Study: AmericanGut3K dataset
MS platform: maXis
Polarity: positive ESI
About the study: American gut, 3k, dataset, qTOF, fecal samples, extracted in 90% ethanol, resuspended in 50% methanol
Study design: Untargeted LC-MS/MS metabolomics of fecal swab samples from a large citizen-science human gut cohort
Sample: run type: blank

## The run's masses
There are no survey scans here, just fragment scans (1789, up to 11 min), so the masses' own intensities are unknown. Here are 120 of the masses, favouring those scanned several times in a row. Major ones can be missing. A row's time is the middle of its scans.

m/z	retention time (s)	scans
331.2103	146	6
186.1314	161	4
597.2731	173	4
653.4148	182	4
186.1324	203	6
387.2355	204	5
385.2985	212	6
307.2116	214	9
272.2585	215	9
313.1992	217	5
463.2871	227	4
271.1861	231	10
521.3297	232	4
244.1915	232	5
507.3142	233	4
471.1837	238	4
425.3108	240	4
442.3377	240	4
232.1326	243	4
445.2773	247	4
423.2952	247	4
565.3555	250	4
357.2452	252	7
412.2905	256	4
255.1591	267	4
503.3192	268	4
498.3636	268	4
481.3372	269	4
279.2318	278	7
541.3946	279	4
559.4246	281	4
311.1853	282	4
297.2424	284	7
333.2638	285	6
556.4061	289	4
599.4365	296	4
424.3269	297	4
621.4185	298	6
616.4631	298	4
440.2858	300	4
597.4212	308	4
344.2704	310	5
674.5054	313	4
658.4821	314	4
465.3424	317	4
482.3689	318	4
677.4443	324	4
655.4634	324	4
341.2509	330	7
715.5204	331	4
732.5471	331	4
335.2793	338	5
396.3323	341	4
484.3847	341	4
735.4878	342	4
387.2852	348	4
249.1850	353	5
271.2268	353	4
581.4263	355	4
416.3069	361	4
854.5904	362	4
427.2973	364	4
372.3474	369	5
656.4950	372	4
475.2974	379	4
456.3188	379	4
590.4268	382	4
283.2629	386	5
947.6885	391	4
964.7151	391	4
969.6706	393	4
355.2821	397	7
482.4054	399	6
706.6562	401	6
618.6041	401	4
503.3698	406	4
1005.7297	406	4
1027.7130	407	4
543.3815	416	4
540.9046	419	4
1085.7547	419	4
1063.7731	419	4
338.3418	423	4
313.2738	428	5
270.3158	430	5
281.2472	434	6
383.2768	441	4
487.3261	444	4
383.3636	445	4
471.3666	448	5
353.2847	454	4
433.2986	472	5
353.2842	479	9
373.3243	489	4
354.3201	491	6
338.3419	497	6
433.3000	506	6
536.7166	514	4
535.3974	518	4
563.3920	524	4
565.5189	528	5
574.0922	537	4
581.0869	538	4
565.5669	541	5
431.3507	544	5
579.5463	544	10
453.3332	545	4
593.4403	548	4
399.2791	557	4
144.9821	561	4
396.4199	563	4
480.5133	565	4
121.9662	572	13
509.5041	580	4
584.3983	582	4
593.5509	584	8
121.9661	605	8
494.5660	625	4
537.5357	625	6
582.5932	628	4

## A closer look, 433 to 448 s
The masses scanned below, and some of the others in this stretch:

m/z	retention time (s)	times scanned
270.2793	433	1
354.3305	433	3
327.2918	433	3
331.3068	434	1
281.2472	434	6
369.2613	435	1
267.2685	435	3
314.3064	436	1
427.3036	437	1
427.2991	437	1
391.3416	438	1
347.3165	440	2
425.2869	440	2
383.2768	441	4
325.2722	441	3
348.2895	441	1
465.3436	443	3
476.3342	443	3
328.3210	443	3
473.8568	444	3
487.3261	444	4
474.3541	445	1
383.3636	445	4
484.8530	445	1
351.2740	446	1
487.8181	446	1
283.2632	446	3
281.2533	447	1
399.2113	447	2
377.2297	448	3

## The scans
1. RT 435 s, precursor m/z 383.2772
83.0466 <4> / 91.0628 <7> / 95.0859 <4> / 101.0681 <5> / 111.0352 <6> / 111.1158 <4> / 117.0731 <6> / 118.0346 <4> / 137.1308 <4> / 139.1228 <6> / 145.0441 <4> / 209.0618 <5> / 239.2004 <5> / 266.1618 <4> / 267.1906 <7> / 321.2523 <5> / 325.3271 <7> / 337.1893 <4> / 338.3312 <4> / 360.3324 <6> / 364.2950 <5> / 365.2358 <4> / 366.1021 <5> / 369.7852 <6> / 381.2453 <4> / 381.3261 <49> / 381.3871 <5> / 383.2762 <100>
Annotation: Best ion formula, uncertain: C22H39O5+. This scan alone may not settle the call.

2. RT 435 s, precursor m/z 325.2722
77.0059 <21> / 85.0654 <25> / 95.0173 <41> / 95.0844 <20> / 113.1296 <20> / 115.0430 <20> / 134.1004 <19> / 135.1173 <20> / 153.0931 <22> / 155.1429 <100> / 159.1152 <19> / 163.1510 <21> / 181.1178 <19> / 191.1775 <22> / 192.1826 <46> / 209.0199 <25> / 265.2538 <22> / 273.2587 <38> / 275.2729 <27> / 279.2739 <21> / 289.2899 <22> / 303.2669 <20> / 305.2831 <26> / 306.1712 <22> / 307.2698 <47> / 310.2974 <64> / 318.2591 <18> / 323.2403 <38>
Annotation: Best ion formula, uncertain: C20H37O3+. This scan alone may not settle the call.

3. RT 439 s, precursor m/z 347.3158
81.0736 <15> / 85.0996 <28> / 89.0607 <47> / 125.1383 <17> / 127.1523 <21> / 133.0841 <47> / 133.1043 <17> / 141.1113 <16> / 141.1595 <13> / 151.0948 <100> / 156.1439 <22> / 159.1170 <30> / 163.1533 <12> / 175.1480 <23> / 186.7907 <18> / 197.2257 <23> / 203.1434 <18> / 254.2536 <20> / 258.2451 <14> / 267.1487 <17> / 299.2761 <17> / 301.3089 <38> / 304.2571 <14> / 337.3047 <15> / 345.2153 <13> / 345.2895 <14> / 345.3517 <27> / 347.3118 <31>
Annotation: Composition C20H43O4+; not identified further. This scan alone may not settle the call. Much of the strong signal is not assigned to this ion.

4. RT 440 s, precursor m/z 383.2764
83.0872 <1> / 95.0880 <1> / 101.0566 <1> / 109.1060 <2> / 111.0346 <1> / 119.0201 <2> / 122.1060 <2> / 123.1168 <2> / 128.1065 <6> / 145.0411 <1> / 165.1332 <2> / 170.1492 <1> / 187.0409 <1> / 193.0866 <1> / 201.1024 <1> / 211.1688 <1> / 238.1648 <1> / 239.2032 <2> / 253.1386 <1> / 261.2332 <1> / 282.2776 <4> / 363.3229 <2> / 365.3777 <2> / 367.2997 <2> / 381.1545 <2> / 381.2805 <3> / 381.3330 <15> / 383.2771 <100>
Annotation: Low-mass fragments fit 123.1168 C9H15+.

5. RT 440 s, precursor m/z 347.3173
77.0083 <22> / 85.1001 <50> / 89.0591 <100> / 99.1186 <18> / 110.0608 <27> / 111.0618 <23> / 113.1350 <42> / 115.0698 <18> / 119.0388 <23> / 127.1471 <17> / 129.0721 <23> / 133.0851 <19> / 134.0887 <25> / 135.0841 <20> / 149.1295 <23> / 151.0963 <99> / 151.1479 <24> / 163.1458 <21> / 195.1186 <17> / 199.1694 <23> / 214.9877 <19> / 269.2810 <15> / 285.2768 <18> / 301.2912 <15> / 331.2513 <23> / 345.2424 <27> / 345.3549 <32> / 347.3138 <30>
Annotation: Best ion formula, uncertain: C20H43O4+. Much of the strong signal is not assigned to this ion.

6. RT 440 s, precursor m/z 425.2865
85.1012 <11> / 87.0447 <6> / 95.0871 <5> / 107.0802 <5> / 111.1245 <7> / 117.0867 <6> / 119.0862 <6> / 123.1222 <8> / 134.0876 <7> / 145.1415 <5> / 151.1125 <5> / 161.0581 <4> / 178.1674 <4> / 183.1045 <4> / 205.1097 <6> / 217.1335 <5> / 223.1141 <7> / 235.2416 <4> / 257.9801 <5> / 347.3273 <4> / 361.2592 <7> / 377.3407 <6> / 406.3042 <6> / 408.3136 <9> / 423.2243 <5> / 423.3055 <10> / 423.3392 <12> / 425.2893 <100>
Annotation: Best ion formula, uncertain: C22H42NaO6+. This scan alone may not settle the call.

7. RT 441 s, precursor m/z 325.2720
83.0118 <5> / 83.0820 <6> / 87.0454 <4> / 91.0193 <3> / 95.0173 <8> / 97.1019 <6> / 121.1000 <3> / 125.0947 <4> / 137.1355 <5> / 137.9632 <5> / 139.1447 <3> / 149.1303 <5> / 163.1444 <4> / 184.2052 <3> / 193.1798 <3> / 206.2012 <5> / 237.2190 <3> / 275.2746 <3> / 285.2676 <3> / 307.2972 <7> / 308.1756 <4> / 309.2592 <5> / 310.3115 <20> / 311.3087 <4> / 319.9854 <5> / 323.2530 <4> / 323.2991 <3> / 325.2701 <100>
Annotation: Low-mass fragments fit 97.1019 C7H13+, 83.0118 C4H3O2+.

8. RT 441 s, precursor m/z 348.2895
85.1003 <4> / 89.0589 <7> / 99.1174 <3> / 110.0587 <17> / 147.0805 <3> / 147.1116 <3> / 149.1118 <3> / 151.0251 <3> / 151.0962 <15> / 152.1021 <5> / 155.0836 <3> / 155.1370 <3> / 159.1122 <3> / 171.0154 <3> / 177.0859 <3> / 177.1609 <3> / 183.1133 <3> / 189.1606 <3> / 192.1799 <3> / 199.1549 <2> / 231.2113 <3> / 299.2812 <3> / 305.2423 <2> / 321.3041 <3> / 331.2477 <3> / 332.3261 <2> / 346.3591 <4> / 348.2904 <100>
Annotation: Best ion formula, uncertain: C22H38NO2+.

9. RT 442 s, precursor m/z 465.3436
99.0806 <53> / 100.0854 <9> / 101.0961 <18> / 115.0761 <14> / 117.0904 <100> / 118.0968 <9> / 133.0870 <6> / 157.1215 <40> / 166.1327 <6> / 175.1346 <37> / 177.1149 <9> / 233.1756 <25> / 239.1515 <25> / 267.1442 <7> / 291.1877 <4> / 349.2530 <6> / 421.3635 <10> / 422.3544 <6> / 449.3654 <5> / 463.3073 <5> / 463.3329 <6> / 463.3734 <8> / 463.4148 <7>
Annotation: Low-mass fragments fit 118.0968 C4H12N3O+, 115.0761 C6H11O2+, 99.0806 C6H11O+. Formula candidates: C25H45N4O4+ 0.16.

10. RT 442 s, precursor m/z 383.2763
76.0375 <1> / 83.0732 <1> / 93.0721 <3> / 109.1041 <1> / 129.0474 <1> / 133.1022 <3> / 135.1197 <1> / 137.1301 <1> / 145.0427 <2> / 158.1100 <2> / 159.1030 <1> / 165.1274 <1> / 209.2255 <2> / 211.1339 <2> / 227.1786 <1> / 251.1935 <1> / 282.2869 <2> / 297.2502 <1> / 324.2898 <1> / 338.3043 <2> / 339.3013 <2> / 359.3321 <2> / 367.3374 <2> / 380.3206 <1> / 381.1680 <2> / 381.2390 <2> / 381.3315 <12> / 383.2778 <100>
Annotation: Best ion formula, uncertain: C22H39O5+. This scan alone may not settle the call.

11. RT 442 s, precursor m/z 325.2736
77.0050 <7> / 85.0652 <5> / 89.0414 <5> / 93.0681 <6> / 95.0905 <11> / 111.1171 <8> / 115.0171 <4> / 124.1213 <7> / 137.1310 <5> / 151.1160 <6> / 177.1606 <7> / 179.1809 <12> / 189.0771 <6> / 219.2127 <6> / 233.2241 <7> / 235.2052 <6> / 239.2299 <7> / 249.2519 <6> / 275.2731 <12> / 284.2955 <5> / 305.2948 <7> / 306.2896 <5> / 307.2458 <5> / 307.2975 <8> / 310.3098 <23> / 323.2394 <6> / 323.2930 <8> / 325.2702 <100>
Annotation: Low-mass fragments fit 111.1171 C8H15+, 85.0652 C5H9O+.

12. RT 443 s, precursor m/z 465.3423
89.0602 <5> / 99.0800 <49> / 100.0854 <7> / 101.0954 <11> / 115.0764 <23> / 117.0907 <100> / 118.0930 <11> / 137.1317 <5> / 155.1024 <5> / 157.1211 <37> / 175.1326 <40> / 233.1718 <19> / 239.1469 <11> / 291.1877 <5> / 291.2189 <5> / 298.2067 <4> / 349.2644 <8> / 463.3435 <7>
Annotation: C24H49O8+; most likely C24H48O8 as [M+H]+. No structure assigned. Confidence 0.72.
Fragment ions: 239.1469 C10H23O6+; 175.1326 C9H19O3+; 157.1211 C9H17O2+; 137.1317 C10H17+; 117.0907 C6H13O2+; 101.0954 C6H13O+; 99.0800 C6H11O+; 89.0602 C4H9O2+
Candidates, with the chance of each: PPG (8), CC(O)COC(C)COC(C)COC(C)COC(C)COC(C)COC(C)COC(C)CO as [M+H-H2O]+ 0.16; 1,5,9,13,17,21,25,29-octaoxacyclodotriacontane, C1COCCCOCCCOCCCOCCCOCCCOCCCOCCCOC1 as [M+H]+ 0.04; none of these 0.80

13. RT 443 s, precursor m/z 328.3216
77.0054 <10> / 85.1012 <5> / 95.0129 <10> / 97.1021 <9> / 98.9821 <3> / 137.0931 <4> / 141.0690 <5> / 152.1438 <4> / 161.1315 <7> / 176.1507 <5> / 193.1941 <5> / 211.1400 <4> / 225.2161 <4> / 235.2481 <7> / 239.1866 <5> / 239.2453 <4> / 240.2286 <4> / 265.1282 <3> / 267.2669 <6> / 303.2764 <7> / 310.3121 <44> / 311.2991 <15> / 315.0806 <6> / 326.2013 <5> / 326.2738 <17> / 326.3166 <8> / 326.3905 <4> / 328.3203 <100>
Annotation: Composition C20H42NO2+; not identified further.

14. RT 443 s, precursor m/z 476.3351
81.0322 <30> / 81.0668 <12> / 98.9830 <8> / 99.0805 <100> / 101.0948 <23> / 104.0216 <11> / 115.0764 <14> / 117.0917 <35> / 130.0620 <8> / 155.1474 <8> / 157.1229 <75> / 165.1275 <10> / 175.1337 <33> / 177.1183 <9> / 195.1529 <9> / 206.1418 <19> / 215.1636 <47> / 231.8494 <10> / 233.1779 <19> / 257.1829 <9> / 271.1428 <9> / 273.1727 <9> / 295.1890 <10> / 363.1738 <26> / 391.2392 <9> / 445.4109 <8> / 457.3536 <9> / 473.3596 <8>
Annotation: Low-mass fragments fit 165.1275 C11H17O+, 157.1229 C9H17O2+, 117.0917 C6H13O2+, 99.0805 C6H11O+.

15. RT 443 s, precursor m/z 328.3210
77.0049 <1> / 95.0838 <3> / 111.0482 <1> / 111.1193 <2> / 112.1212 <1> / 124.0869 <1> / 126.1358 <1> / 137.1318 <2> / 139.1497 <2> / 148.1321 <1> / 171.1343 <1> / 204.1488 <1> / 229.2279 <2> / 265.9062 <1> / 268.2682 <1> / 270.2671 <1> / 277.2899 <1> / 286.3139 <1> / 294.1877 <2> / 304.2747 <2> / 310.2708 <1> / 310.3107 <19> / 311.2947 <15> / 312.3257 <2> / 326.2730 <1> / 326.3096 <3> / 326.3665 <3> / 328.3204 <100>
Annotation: Composition C20H42NO2+; not identified further. Confidence 1.00.
Fragment ions: 328.3204 precursor; 311.2947 C20H39O2+ (loss of NH3); 310.3107 C20H40NO+ (loss of H2O); 148.1321 C7H18NO2+; 137.1318 C10H17+

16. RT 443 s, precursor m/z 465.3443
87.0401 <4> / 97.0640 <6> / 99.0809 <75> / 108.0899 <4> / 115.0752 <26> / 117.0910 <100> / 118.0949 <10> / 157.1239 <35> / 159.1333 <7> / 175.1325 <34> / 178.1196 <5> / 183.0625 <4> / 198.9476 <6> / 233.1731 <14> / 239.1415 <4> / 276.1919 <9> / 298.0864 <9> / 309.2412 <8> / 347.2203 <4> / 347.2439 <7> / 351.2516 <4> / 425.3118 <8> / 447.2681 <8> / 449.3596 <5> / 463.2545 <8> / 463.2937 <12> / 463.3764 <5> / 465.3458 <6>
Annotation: Composition C24H49O8+; not identified further. Confidence 0.93.
Fragment ions: 465.3458 precursor; 425.3118 C21H45O8+ (loss of C3H4); 351.2516 C21H35O4+; 347.2439 C18H35O6+; 239.1415 C17H19O+; 233.1731 C12H25O4+; 175.1325 C9H19O3+; 117.0910 C6H13O2+; 115.0752 C6H11O2+; 99.0809 C6H11O+; 97.0640 C6H9O+
Candidates, with the chance of each: PPG (8), CC(O)COC(C)COC(C)COC(C)COC(C)COC(C)COC(C)COC(C)CO as [M+H-H2O]+ 0.16; 1,5,9,13,17,21,25,29-octaoxacyclodotriacontane, C1COCCCOCCCOCCCOCCCOCCCOCCCOCCCOC1 as [M+H]+ 0.04; none of these 0.80

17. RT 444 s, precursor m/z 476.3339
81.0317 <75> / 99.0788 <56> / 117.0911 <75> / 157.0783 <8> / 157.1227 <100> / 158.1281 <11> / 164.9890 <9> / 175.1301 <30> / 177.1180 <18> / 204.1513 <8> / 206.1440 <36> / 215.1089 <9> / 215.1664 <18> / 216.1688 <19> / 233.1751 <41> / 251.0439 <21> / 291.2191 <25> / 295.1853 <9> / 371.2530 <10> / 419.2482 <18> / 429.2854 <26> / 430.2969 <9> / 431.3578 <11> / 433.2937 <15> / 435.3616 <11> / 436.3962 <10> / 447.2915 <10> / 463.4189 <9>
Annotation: Low-mass fragments fit 157.1227 C9H17O2+, 117.0911 C6H13O2+.

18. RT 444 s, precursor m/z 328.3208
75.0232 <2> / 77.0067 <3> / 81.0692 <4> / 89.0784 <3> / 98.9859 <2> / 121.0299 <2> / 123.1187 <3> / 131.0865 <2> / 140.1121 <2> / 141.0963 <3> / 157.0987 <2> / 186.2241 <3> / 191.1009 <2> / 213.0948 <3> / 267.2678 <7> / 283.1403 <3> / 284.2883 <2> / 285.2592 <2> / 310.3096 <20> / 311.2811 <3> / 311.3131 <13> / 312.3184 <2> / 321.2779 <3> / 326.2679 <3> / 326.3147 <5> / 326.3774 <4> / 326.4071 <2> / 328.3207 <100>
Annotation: Composition C20H42NO2+; not identified further.

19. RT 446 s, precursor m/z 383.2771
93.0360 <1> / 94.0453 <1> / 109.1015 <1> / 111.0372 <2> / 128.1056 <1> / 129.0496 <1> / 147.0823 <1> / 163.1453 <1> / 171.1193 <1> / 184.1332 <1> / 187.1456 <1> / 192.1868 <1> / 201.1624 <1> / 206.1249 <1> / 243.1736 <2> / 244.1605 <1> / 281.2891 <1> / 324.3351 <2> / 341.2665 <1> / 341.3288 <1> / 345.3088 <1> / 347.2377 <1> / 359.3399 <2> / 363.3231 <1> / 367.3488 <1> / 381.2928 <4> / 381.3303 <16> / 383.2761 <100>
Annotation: Best ion formula, uncertain: C22H39O5+. This scan alone may not settle the call.

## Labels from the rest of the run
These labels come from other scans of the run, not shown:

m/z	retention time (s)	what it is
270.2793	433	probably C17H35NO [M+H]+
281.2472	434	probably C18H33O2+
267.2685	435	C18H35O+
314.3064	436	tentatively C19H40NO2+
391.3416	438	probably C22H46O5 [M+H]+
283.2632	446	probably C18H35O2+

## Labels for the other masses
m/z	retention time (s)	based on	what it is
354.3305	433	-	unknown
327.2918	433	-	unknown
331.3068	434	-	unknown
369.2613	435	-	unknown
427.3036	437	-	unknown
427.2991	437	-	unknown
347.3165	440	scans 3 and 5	probably C20H43O4+ (the spectrum may be mixed)
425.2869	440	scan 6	tentatively C22H42NaO6+
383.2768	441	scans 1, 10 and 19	tentatively C22H39O5+
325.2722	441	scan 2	tentatively C20H37O3+
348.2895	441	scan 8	tentatively C22H38NO2+
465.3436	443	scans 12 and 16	probably C24H48O8 [M+H]+
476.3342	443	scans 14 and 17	unknown
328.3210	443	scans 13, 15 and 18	probably C20H42NO2+
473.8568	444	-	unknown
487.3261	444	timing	probably [M+Na]+ of the molecule that gives 465.3436 (C24H48O8)
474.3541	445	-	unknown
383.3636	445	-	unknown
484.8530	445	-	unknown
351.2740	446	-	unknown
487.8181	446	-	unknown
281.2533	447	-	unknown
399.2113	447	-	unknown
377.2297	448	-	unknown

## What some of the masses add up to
- At 443 s, 2 masses probably come from one molecule, C24H48O8: 465.3436 [M+H]+ and 487.3261 [M+Na]+.